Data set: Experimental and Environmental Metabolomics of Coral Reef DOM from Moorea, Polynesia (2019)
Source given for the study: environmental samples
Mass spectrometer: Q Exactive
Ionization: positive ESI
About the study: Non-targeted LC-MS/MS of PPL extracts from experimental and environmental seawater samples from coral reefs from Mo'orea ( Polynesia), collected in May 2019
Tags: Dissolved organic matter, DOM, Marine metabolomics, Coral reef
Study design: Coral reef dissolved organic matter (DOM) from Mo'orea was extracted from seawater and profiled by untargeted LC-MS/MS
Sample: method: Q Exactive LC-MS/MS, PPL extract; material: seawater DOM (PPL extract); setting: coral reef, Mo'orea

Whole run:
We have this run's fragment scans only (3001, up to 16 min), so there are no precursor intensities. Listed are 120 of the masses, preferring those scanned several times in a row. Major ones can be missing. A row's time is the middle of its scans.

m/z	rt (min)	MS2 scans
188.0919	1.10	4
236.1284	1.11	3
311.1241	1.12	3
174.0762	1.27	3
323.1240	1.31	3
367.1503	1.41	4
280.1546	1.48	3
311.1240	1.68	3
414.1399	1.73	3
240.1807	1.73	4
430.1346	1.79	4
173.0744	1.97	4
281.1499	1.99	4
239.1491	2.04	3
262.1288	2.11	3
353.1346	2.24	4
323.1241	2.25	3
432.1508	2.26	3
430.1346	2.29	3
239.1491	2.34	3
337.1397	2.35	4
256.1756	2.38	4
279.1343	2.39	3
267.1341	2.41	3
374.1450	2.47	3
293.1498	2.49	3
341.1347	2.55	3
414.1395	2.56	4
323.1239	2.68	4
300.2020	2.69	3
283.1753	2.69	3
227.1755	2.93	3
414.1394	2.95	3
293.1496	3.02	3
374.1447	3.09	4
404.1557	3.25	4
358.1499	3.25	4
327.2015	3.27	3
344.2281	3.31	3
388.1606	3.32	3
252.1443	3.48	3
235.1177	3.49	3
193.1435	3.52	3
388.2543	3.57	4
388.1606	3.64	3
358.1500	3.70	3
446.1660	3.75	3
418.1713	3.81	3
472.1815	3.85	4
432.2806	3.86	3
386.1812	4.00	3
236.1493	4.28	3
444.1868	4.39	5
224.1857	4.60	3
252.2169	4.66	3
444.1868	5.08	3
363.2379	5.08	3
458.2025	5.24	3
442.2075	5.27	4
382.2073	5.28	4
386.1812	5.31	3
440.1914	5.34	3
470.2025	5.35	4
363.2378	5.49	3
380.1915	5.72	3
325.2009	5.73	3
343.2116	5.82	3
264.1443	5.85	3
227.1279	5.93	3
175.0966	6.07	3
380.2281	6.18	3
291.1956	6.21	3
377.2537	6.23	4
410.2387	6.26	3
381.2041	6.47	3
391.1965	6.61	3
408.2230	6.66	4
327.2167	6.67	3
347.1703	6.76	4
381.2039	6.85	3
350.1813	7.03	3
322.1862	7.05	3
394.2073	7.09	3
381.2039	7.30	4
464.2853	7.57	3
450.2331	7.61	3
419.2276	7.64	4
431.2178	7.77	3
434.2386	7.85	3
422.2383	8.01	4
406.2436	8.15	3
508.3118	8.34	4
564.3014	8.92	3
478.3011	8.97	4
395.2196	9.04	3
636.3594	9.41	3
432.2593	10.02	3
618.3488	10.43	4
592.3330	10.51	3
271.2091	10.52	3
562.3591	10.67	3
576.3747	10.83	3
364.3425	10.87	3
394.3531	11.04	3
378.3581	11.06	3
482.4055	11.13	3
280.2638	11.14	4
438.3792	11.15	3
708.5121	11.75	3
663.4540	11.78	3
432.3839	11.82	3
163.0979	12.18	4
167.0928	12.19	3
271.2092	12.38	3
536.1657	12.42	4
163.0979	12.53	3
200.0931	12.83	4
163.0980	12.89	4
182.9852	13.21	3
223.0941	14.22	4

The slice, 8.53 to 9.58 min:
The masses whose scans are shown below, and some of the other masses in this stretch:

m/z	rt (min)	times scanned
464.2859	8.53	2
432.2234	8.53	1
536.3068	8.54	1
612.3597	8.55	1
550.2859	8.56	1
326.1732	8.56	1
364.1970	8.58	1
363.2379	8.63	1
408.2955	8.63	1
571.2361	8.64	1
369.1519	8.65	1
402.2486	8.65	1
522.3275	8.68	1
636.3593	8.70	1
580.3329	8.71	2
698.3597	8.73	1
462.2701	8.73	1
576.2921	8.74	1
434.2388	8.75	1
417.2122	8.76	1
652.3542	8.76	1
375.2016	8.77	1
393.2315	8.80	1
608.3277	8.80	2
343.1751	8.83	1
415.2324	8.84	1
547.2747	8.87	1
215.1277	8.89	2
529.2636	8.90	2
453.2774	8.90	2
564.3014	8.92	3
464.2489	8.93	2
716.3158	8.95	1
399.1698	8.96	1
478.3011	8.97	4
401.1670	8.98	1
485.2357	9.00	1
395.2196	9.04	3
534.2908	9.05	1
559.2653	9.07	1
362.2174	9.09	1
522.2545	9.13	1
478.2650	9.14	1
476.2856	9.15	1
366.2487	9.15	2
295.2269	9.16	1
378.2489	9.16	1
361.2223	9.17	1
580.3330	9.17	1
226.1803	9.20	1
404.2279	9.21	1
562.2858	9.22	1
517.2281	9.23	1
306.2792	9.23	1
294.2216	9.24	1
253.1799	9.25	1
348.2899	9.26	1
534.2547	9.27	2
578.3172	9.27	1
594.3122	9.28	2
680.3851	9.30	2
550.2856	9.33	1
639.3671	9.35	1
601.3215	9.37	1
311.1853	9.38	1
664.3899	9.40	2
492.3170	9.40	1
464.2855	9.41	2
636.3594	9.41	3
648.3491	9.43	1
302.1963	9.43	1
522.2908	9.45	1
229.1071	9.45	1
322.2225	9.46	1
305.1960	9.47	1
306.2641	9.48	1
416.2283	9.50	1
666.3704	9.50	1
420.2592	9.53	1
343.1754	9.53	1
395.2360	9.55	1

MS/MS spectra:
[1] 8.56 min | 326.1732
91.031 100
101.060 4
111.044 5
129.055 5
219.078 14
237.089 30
Ion formula probably C18H25NNaO3+. Another ion of the same compound would help confirm this. Some main peaks are unassigned, so the spectrum may be mixed.

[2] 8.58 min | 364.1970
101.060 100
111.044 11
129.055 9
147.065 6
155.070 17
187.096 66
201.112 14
Ion C16H30NO8+, likely [M+NH4]+ of C16H26O8; structure open. Likely class: Carboxylic acids and derivatives. This scan alone may not settle the call.
Annotated peaks: m/z 101.060 C5H9O2+; m/z 111.044 C6H7O2+; m/z 155.070 C8H11O3+; m/z 187.096 C9H15O4+ loss of C7H15NO4; m/z 201.112 C10H17O4+ loss of C6H13NO4

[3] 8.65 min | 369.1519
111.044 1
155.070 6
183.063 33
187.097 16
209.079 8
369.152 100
Ion C16H26NaO8+, likely [M+Na]+ of C16H26O8; structure open.
Candidates for C16H26O8 [M+Na]+, with the chance of each: COC(=O)CCCCC(=O)OCCOC(=O)CCCCC(=O)OC (in silico) 0.14; COC(=O)CCCCC(=O)COCOC(=O)CCCCC(=O)OC 0.06; something else 0.80
Annotated peaks: m/z 111.044 C6H7O2+; m/z 155.070 C8H11O3+; m/z 183.063 C7H12NaO4+ loss of C9H14O4; m/z 187.097 C9H15O4+ loss of C7H11NaO4; m/z 209.079 C9H14NaO4+ loss of C7H12O4; m/z 369.152 C16H26NaO8+ (precursor)

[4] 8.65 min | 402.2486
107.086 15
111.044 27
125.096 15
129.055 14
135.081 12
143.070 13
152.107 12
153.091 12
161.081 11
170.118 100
Ion C20H36NO7+, likely [M+H]+ of C20H35NO7; structure open.
Annotated peaks: m/z 107.086 C8H11+; m/z 111.044 C6H7O2+; m/z 125.096 C8H13O+; m/z 135.081 C9H11O+; m/z 143.070 C7H11O3+; m/z 152.107 C9H14NO+; m/z 153.091 C9H13O2+; m/z 161.081 C7H13O4+; m/z 170.118 C9H16NO2+

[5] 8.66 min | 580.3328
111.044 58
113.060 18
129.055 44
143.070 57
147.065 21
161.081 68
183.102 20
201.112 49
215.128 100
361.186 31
Ion C27H50NO12+, likely [M+NH4]+ of C27H46O12; structure open.
Annotated peaks: m/z 111.044 C6H7O2+; m/z 113.060 C6H9O2+; m/z 143.070 C7H11O3+; m/z 161.081 C7H13O4+; m/z 183.102 C10H15O3+; m/z 201.112 C10H17O4+; m/z 215.128 C11H19O4+; m/z 361.186 C17H29O8+

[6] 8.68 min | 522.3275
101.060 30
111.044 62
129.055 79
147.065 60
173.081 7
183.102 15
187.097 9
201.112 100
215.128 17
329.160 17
Ion C25H48NO10+, likely [M+NH4]+ of C25H44O10; structure open.
Annotated peaks: m/z 101.060 C5H9O2+; m/z 111.044 C6H7O2+; m/z 173.081 C8H13O4+; m/z 183.102 C10H15O3+; m/z 187.097 C9H15O4+; m/z 201.112 C10H17O4+; m/z 215.128 C11H19O4+

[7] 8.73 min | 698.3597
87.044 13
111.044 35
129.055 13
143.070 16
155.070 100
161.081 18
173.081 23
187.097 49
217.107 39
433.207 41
Ion C31H56NO16+, likely [M+NH4]+ of C31H52O16; structure open. Likely class: Carboxylic acids and derivatives.
Annotated peaks: m/z 87.044 C4H7O2+; m/z 111.044 C6H7O2+; m/z 143.070 C7H11O3+; m/z 155.070 C8H11O3+; m/z 161.081 C7H13O4+; m/z 173.081 C8H13O4+; m/z 187.097 C9H15O4+; m/z 217.107 C10H17O5+; m/z 433.207 C20H33O10+

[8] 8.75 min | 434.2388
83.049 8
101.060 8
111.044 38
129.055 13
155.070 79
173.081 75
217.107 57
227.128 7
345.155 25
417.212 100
Ion C20H36NO9+, likely [M+NH4]+ of C20H32O9; structure open.
Candidates for C20H32O9 [M+NH4]+, with the chance of each: O=C1CCCCC(=O)OCCOCCOC(=O)CCCCC(=O)OCCCCO1 (in silico) 0.15; something else 0.85
Annotated peaks: m/z 83.049 C5H7O+; m/z 101.060 C5H9O2+; m/z 111.044 C6H7O2+; m/z 155.070 C8H11O3+; m/z 173.081 C8H13O4+; m/z 217.107 C10H17O5+; m/z 227.128 C12H19O4+; m/z 345.155 C16H25O8+ loss of C4H11NO; m/z 417.212 C20H33O9+ loss of NH3

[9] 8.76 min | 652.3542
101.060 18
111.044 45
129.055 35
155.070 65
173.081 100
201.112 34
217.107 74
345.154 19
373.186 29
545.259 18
Ion C30H54NO14+, likely [M+NH4]+ of C30H50O14; structure open. Likely class: Carboxylic acids and derivatives.
Annotated peaks: m/z 101.060 C5H9O2+; m/z 111.044 C6H7O2+; m/z 155.070 C8H11O3+; m/z 173.081 C8H13O4+; m/z 201.112 C10H17O4+; m/z 217.107 C10H17O5+; m/z 345.154 C16H25O8+; m/z 373.186 C18H29O8+

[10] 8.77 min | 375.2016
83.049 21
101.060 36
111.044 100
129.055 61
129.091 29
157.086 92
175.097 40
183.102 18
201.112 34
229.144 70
The ion is C18H31O8+.
Annotated peaks: m/z 83.049 C5H7O+; m/z 101.060 C5H9O2+; m/z 111.044 C6H7O2+; m/z 129.091 C7H13O2+; m/z 157.086 C8H13O3+; m/z 175.097 C8H15O4+; m/z 183.102 C10H15O3+ loss of C8H16O5; m/z 201.112 C10H17O4+ loss of C8H14O4; m/z 229.144 C12H21O4+ loss of C6H10O4

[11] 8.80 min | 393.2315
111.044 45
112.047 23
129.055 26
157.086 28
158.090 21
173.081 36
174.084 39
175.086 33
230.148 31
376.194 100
The ion is C18H34NO8+. The selected precursor is its M+1 isotope peak.

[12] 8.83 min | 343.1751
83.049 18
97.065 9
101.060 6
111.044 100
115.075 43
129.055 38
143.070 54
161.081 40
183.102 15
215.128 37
The ion is C17H27O7+.
Annotated peaks: m/z 83.049 C5H7O+; m/z 97.065 C6H9O+; m/z 101.060 C5H9O2+; m/z 111.044 C6H7O2+; m/z 115.075 C6H11O2+; m/z 143.070 C7H11O3+; m/z 161.081 C7H13O4+ loss of C10H14O3; m/z 183.102 C10H15O3+ loss of C7H12O4; m/z 215.128 C11H19O4+ loss of C6H8O3

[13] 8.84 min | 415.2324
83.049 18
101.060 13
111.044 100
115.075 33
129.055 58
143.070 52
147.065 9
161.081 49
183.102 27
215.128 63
The ion is C21H35O8+.
Annotated peaks: m/z 83.049 C5H7O+; m/z 101.060 C5H9O2+; m/z 111.044 C6H7O2+; m/z 115.075 C6H11O2+; m/z 143.070 C7H11O3+; m/z 161.081 C7H13O4+; m/z 183.102 C10H15O3+; m/z 215.128 C11H19O4+

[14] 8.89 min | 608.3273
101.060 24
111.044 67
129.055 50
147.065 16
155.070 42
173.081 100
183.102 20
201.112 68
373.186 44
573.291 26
Ion C28H50NO13+, likely [M+NH4]+ of C28H46O13; structure open. Likely class: Carboxylic acids and derivatives.
Candidates for C28H46O13 [M+NH4]+, with the chance of each: O=C(O)CCCCC(=O)OCCCCOC(=O)CCCCC(=O)OCCCCOC(=O)CCCCC(=O)OCCO (in silico) 0.19; something else 0.81
Annotated peaks: m/z 101.060 C5H9O2+; m/z 111.044 C6H7O2+; m/z 155.070 C8H11O3+; m/z 173.081 C8H13O4+; m/z 183.102 C10H15O3+; m/z 201.112 C10H17O4+; m/z 373.186 C18H29O8+; m/z 573.291 C28H45O12+ loss of H2O + NH3

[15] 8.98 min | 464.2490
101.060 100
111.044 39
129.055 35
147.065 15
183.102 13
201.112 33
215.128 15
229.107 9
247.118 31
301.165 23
Ion C21H38NO10+, likely [M+NH4]+ of C21H34O10; structure open. Likely class: Carboxylic acids and derivatives.
Annotated peaks: m/z 101.060 C5H9O2+; m/z 111.044 C6H7O2+; m/z 183.102 C10H15O3+; m/z 201.112 C10H17O4+; m/z 215.128 C11H19O4+; m/z 229.107 C11H17O5+; m/z 247.118 C11H19O6+; m/z 301.165 C15H25O6+ loss of C6H13NO4

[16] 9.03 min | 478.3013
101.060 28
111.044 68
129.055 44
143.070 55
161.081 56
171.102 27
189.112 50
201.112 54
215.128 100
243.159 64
The ion is C23H44NO9+.
Annotated peaks: m/z 101.060 C5H9O2+; m/z 111.044 C6H7O2+; m/z 143.070 C7H11O3+; m/z 161.081 C7H13O4+; m/z 171.102 C9H15O3+; m/z 189.112 C9H17O4+; m/z 201.112 C10H17O4+; m/z 215.128 C11H19O4+; m/z 243.159 C13H23O4+

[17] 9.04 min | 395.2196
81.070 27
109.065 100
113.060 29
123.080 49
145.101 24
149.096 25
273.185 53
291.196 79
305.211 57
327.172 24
Fragments with one fitting formula: 149.096 C10H13O+, 145.101 C11H13+, 123.080 C8H11O+, 113.060 C6H9O2+, 109.065 C7H9O+, 81.070 C6H9+. Candidate ion formulas, none certain: C23H32NaO4+ 0.14. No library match.

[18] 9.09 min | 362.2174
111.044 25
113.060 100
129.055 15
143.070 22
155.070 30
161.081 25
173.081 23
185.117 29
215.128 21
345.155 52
Ion formula probably C17H32NO7+.
Annotated peaks: m/z 111.044 C6H7O2+; m/z 113.060 C6H9O2+; m/z 143.070 C7H11O3+; m/z 155.070 C8H11O3+; m/z 161.081 C7H13O4+; m/z 173.081 C8H13O4+ loss of C9H19NO3; m/z 185.117 C10H17O3+ loss of C7H15NO4; m/z 215.128 C11H19O4+ loss of C6H13NO3

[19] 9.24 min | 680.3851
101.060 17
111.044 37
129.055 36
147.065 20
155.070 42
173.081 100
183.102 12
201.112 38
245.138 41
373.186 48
Ion C32H58NO14+, likely [M+NH4]+ of C32H54O14; structure open.
Annotated peaks: m/z 101.060 C5H9O2+; m/z 111.044 C6H7O2+; m/z 155.070 C8H11O3+; m/z 173.081 C8H13O4+; m/z 183.102 C10H15O3+; m/z 201.112 C10H17O4+; m/z 245.138 C12H21O5+; m/z 373.186 C18H29O8+

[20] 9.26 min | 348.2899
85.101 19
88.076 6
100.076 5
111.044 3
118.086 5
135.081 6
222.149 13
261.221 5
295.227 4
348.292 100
The ion is C22H38NO2+. Likely class: Benzene and substituted derivatives.
Annotated peaks: m/z 85.101 C6H13+; m/z 88.076 C4H10NO+; m/z 100.076 C5H10NO+; m/z 111.044 C6H7O2+; m/z 118.086 C5H12NO2+; m/z 135.081 C9H11O+; m/z 222.149 C13H20NO2+ loss of C9H18; m/z 261.221 C18H29O+ loss of C4H9NO; m/z 348.292 C22H38NO2+ (precursor)

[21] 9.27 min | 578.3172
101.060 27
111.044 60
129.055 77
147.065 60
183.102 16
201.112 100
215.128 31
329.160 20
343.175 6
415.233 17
Ion C27H48NO12+, likely [M+NH4]+ of C27H44O12; structure open. Likely class: Carboxylic acids and derivatives.
Annotated peaks: m/z 101.060 C5H9O2+; m/z 111.044 C6H7O2+; m/z 183.102 C10H15O3+; m/z 201.112 C10H17O4+; m/z 215.128 C11H19O4+; m/z 329.160 C16H25O7+; m/z 343.175 C17H27O7+; m/z 415.233 C21H35O8+ loss of C6H13NO4

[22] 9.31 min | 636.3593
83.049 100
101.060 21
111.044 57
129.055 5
Ion C30H54NO13+, likely [M+NH4]+ of C30H50O13; structure open. This scan alone may not settle the call.
Candidates for C30H50O13 [M+NH4]+, with the chance of each: O=C(O)CCCCC(=O)OCCCCOC(=O)CCCCC(=O)OCCCCOC(=O)CCCCC(=O)OCCCCO (in silico) 0.15; something else 0.85
Annotated peaks: m/z 83.049 C5H7O+; m/z 101.060 C5H9O2+; m/z 111.044 C6H7O2+

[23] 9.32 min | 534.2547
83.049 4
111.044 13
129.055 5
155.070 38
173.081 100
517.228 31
Ion C24H40NO12+, likely [M+NH4]+ of C24H36O12; structure open.
Candidates for C24H36O12 [M+NH4]+, with the chance of each: O=C1CCCCC(=O)OCCOC(=O)CCCCC(=O)OCCOC(=O)CCCCC(=O)OCCO1 (in silico) 0.22; something else 0.78
Annotated peaks: m/z 83.049 C5H7O+; m/z 111.044 C6H7O2+; m/z 155.070 C8H11O3+; m/z 173.081 C8H13O4+; m/z 517.228 C24H37O12+ loss of NH3

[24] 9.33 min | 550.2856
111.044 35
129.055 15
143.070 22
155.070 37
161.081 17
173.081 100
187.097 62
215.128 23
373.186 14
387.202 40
Ion C25H44NO12+, likely [M+NH4]+ of C25H40O12; structure open. Likely class: Carboxylic acids and derivatives.
Annotated peaks: m/z 111.044 C6H7O2+; m/z 143.070 C7H11O3+; m/z 155.070 C8H11O3+; m/z 161.081 C7H13O4+; m/z 173.081 C8H13O4+; m/z 187.097 C9H15O4+; m/z 215.128 C11H19O4+; m/z 373.186 C18H29O8+ loss of C7H15NO4; m/z 387.202 C19H31O8+ loss of C6H13NO4

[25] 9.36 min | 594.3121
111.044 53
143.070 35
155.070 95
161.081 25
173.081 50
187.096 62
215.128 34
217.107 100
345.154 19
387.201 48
Ion C27H48NO13+, likely [M+NH4]+ of C27H44O13; structure open.
Annotated peaks: m/z 111.044 C6H7O2+; m/z 143.070 C7H11O3+; m/z 155.070 C8H11O3+; m/z 161.081 C7H13O4+; m/z 173.081 C8H13O4+; m/z 187.096 C9H15O4+; m/z 215.128 C11H19O4+; m/z 217.107 C10H17O5+; m/z 345.154 C16H25O8+; m/z 387.201 C19H31O8+

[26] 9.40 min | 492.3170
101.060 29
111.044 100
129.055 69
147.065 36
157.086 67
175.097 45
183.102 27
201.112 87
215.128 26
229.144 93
Ion C24H46NO9+, likely [M+NH4]+ of C24H42O9; structure open.
Annotated peaks: m/z 101.060 C5H9O2+; m/z 111.044 C6H7O2+; m/z 157.086 C8H13O3+; m/z 175.097 C8H15O4+; m/z 183.102 C10H15O3+; m/z 201.112 C10H17O4+; m/z 215.128 C11H19O4+; m/z 229.144 C12H21O4+

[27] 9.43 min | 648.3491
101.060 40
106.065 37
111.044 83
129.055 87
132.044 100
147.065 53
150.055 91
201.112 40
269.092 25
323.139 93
Ion C33H50N3O10+, likely [M+NH4]+ of C33H46N2O10; structure open. Likely class: Benzene and substituted derivatives.
Annotated peaks: m/z 101.060 C5H9O2+; m/z 106.065 C7H8N+; m/z 111.044 C6H7O2+; m/z 132.044 C8H6NO+; m/z 150.055 C8H8NO2+; m/z 201.112 C10H17O4+; m/z 269.092 C15H13N2O3+; m/z 323.139 C19H19N2O3+

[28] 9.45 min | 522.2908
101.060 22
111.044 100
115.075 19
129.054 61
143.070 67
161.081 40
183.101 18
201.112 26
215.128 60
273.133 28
Ion C24H44NO11+, likely [M+NH4]+ of C24H40O11; structure open.
Annotated peaks: m/z 101.060 C5H9O2+; m/z 111.044 C6H7O2+; m/z 115.075 C6H11O2+; m/z 143.070 C7H11O3+; m/z 161.081 C7H13O4+; m/z 183.101 C10H15O3+; m/z 201.112 C10H17O4+; m/z 215.128 C11H19O4+; m/z 273.133 C13H21O6+

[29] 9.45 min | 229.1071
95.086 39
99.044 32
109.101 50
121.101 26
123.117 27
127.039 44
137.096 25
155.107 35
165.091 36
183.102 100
The ion is C11H17O5+.
Annotated peaks: m/z 95.086 C7H11+ loss of C4H6O5; m/z 99.044 C5H7O2+ loss of C6H10O3; m/z 109.101 C8H13+ loss of C3H4O5; m/z 121.101 C9H13+ loss of C2H4O5; m/z 123.117 C9H15+ loss of C2H2O5; m/z 127.039 C6H7O3+ loss of C5H10O2; m/z 137.096 C9H13O+ loss of C2H4O4; m/z 155.107 C9H15O2+ loss of C2H2O3; m/z 165.091 C10H13O2+ loss of CH2O2 + H2O; m/z 183.102 C10H15O3+ loss of CH2O2

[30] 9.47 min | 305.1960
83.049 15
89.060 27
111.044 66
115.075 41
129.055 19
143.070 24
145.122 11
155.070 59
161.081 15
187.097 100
Ion C15H29O6+, likely [M+H]+ of C15H28O6; structure open. Likely class: Fatty Acyls.
Annotated peaks: m/z 83.049 C5H7O+; m/z 89.060 C4H9O2+; m/z 111.044 C6H7O2+; m/z 115.075 C6H11O2+ loss of C9H18O4; m/z 143.070 C7H11O3+ loss of C8H18O3; m/z 145.122 C8H17O2+ loss of C7H12O4; m/z 155.070 C8H11O3+; m/z 161.081 C7H13O4+ loss of C8H16O2; m/z 187.097 C9H15O4+ loss of C6H14O2

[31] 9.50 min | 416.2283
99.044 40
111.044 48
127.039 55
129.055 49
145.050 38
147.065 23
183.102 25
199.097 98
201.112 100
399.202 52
Ion C20H34NO8+, likely [M+NH4]+ of C20H30O8; structure open.
Annotated peaks: m/z 99.044 C5H7O2+; m/z 111.044 C6H7O2+; m/z 127.039 C6H7O3+; m/z 145.050 C6H9O4+; m/z 183.102 C10H15O3+; m/z 199.097 C10H15O4+; m/z 201.112 C10H17O4+; m/z 399.202 C20H31O8+ loss of NH3

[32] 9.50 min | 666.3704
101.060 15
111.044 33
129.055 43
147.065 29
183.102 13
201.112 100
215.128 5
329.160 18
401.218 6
Ion C31H56NO14+, likely [M+NH4]+ of C31H52O14; structure open. Likely class: Carboxylic acids and derivatives.
Annotated peaks: m/z 101.060 C5H9O2+; m/z 111.044 C6H7O2+; m/z 183.102 C10H15O3+; m/z 201.112 C10H17O4+; m/z 215.128 C11H19O4+; m/z 329.160 C16H25O7+; m/z 401.218 C20H33O8+

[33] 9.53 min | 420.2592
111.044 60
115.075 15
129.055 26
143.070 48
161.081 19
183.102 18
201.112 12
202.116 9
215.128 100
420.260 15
Ion C20H38NO8+, likely [M+NH4]+ of C20H34O8; structure open.
Annotated peaks: m/z 111.044 C6H7O2+; m/z 115.075 C6H11O2+; m/z 143.070 C7H11O3+; m/z 161.081 C7H13O4+; m/z 183.102 C10H15O3+; m/z 201.112 C10H17O4+; m/z 215.128 C11H19O4+; m/z 420.260 C20H38NO8+ (precursor)

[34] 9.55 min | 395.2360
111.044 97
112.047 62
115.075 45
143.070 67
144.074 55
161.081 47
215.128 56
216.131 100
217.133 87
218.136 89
Fragments with one fitting formula: 161.081 C7H13O4+, 143.070 C7H11O3+, 115.075 C6H11O2+, 111.044 C6H7O2+. Formula: undetermined. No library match.

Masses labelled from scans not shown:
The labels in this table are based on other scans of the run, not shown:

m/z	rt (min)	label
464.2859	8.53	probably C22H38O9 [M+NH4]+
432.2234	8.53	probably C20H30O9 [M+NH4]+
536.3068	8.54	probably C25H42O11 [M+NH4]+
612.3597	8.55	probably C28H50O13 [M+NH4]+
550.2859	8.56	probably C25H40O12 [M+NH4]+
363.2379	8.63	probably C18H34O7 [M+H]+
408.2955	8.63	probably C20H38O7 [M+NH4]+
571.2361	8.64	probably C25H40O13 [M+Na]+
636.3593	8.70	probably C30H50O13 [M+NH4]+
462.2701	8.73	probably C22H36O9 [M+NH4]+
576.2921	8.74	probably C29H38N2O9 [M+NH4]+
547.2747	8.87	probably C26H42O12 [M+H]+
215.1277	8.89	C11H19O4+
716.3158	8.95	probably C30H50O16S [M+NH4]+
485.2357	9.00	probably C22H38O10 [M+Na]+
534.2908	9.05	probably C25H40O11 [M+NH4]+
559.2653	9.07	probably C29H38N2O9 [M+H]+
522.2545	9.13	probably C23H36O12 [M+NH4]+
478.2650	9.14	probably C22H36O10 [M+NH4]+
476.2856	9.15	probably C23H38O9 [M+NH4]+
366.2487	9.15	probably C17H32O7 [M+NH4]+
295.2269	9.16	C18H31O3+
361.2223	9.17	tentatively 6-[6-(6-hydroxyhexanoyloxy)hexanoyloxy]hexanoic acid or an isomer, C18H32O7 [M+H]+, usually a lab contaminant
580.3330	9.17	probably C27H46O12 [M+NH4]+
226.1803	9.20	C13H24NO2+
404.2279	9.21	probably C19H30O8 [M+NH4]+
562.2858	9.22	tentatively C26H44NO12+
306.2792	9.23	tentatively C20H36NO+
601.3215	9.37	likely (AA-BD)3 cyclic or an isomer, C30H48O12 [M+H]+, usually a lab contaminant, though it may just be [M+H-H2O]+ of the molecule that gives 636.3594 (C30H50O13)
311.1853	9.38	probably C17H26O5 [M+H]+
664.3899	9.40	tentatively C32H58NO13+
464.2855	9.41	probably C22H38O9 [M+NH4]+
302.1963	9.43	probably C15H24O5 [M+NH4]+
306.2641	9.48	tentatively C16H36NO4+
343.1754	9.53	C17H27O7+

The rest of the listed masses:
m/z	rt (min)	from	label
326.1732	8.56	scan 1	tentatively C18H25NNaO3+ (the spectrum may be mixed)
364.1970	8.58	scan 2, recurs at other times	probably C16H26O8 [M+NH4]+ (perhaps background, or a peak's tail)
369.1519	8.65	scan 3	probably C16H26O8 [M+Na]+
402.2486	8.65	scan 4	probably C20H35NO7 [M+H]+
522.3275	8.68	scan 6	probably C25H44O10 [M+NH4]+
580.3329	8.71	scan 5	probably C27H46O12 [M+NH4]+
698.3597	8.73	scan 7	probably C31H52O16 [M+NH4]+
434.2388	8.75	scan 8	probably C20H32O9 [M+NH4]+
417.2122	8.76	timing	probably [M+H]+ of the molecule that gives 434.2388 (C20H32O9)
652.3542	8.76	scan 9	probably C30H50O14 [M+NH4]+
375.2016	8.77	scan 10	C18H31O8+
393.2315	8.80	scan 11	perhaps an isotope peak of C18H34NO8+
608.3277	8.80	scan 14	probably C28H46O13 [M+NH4]+
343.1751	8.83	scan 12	C17H27O7+
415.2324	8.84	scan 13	C21H35O8+
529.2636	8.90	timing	probably [M+H-H2O]+ of the molecule that gives 547.2747 (C26H42O12)
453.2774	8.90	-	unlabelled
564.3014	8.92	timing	probably [M+NH4]+ of the molecule that gives 547.2747 (C26H42O12)
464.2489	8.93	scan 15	probably C21H34O10 [M+NH4]+
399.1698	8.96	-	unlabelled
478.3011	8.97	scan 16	C23H44NO9+
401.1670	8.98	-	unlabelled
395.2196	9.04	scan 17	unlabelled
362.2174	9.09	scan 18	tentatively C17H32NO7+
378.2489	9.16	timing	probably [M+NH4]+ of the molecule that gives 361.2223 (C18H32O7), usually a lab contaminant
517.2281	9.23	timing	probably [M+H]+ of the molecule that gives 534.2547 (C24H36O12)
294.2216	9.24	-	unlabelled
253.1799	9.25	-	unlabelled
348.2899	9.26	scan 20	C22H38NO2+
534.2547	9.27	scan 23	probably C24H36O12 [M+NH4]+
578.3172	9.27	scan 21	probably C27H44O12 [M+NH4]+
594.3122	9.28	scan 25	probably C27H44O13 [M+NH4]+
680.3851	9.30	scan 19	probably C32H54O14 [M+NH4]+
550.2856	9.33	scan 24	probably C25H40O12 [M+NH4]+
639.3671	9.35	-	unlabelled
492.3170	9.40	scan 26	probably C24H42O9 [M+NH4]+
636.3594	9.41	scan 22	probably C30H50O13 [M+NH4]+
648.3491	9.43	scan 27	probably C33H46N2O10 [M+NH4]+
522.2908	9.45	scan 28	probably C24H40O11 [M+NH4]+
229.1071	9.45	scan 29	C11H17O5+
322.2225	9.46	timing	probably [M+NH4]+ of the molecule that gives 305.1960 (C15H28O6)
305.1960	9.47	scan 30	probably C15H28O6 [M+H]+
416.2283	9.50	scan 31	probably C20H30O8 [M+NH4]+
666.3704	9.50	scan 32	probably C31H52O14 [M+NH4]+
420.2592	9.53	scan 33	probably C20H34O8 [M+NH4]+
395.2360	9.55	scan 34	unlabelled

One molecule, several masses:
- At 8.75 min, 2 masses probably come from one molecule, C20H32O9: 434.2388 [M+NH4]+ and 417.2122 [M+H]+.
- At 8.87 min, 3 masses probably come from one molecule, C26H42O12: 547.2747 [M+H]+, 564.3014 [M+NH4]+ and 529.2636 [M+H-H2O]+.
- At 9.17 min, 2 masses probably come from one molecule, tentatively 6-[6-(6-hydroxyhexanoyloxy)hexanoyloxy]hexanoic acid or an isomer (C18H32O7), usually a lab contaminant: 361.2223 [M+H]+ and 378.2489 [M+NH4]+.
- At 9.27 min, 2 masses probably come from one molecule, C24H36O12: 534.2547 [M+NH4]+ and 517.2281 [M+H]+.
- At 9.47 min, 2 masses probably come from one molecule, C15H28O6: 305.1960 [M+H]+ and 322.2225 [M+NH4]+.